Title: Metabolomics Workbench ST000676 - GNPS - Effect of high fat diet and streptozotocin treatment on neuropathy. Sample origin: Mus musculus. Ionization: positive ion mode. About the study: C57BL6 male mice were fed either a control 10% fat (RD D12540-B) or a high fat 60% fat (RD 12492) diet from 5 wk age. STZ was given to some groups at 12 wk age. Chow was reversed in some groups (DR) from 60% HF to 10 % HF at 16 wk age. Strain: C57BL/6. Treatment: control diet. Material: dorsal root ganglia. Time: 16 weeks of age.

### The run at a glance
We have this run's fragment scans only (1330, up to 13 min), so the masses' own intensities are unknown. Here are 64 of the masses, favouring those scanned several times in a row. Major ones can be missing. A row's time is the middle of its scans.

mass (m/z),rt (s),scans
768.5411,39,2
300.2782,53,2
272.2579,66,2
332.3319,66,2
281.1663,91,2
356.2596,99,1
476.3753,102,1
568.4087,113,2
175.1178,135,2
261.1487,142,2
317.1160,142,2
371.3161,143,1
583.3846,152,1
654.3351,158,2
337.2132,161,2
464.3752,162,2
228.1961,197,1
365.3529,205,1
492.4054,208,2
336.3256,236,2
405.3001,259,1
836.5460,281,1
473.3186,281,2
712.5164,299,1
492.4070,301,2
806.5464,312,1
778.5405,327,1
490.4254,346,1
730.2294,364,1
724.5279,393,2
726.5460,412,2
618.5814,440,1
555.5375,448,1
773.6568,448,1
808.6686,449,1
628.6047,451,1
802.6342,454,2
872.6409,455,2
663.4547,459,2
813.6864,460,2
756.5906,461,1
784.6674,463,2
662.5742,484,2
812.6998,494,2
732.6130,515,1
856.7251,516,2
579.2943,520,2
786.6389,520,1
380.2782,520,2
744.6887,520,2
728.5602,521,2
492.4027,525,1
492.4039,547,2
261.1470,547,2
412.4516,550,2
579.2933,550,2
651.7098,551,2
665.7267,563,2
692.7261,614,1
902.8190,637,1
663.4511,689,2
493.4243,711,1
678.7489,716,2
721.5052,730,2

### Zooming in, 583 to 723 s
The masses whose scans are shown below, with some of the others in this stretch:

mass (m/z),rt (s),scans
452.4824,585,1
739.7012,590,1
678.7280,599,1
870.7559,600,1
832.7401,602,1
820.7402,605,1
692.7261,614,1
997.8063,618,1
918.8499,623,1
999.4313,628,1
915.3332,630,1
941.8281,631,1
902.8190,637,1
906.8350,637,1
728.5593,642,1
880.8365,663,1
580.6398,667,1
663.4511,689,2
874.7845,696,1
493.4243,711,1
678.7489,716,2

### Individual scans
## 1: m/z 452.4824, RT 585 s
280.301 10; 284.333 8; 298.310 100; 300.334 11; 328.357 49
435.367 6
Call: Composition C30H62NO+; not identified further. This scan alone may not settle the call. Estimated probability 0.90.
Peak formulas, by exact mass: 298.310 = C19H40NO+; 328.357 = C21H46NO+

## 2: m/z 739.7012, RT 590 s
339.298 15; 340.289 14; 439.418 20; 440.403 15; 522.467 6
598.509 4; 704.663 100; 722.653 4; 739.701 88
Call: Ion formula probably C46H92NO5+.

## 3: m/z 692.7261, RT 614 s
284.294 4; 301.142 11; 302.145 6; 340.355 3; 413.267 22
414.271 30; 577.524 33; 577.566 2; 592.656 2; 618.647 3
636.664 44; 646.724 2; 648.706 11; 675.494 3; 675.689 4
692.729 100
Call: Likely inorganic or metal-containing ion. This scan alone may not settle the call. Estimated probability 0.73.

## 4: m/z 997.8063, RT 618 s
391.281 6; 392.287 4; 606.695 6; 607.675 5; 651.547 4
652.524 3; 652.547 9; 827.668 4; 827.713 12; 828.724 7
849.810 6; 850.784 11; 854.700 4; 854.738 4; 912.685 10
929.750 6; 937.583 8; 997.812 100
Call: Ion formula probably C65H106NO6+. The selected precursor is its M+1 isotope peak.

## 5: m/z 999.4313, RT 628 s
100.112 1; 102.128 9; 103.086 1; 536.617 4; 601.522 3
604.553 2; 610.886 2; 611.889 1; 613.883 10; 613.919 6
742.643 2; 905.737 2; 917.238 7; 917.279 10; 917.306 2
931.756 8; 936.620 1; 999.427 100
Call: Small ions: 103.086 C4H11N2O+, 102.128 C6H16N+, 100.112 C6H14N+.

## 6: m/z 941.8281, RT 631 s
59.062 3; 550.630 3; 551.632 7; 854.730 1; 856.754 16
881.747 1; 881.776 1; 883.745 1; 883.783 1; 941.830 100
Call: Ion formula probably C59H109N2O6+. Another ion of the same compound would help confirm this. Estimated probability 0.86.
Peak formulas, by exact mass: 550.630 = C38H80N+; 856.754 = C58H98NO3+; 883.745 = C55H99N2O6+ (loss of C4H10); 883.783 = C56H103N2O5+ (loss of C3H6O); 941.830 = C59H109N2O6+ precursor

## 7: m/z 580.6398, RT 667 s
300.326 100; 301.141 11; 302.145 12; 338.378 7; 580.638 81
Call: Ion formula probably C39H82NO+. Estimated probability 0.84.
Peak formulas, by exact mass: 300.326 = C19H42NO+; 338.378 = C23H48N+; 580.638 = C39H82NO+ precursor

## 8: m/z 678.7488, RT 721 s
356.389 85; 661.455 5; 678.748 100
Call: Candidate ion formulas, none certain: C46H96NO+, score 0.78.

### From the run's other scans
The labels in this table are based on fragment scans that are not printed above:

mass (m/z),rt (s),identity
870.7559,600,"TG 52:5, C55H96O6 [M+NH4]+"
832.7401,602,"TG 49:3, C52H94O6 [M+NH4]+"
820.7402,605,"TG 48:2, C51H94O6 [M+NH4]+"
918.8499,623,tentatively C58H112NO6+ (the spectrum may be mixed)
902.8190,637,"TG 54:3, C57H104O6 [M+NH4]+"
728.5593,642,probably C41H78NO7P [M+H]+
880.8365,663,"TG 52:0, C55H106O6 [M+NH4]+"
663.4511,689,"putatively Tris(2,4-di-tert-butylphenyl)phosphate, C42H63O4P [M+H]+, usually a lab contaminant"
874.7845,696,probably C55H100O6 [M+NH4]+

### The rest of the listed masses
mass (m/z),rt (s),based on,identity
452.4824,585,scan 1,probably C30H62NO+
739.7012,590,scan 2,perhaps an isotope peak of C46H92NO5+
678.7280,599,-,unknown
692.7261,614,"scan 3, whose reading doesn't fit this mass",unknown
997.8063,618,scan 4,perhaps an isotope peak of C65H106NO6+
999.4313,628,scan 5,unknown
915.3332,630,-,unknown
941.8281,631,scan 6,tentatively C59H109N2O6+
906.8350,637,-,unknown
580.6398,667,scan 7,tentatively C39H82NO+
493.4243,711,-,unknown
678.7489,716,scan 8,unknown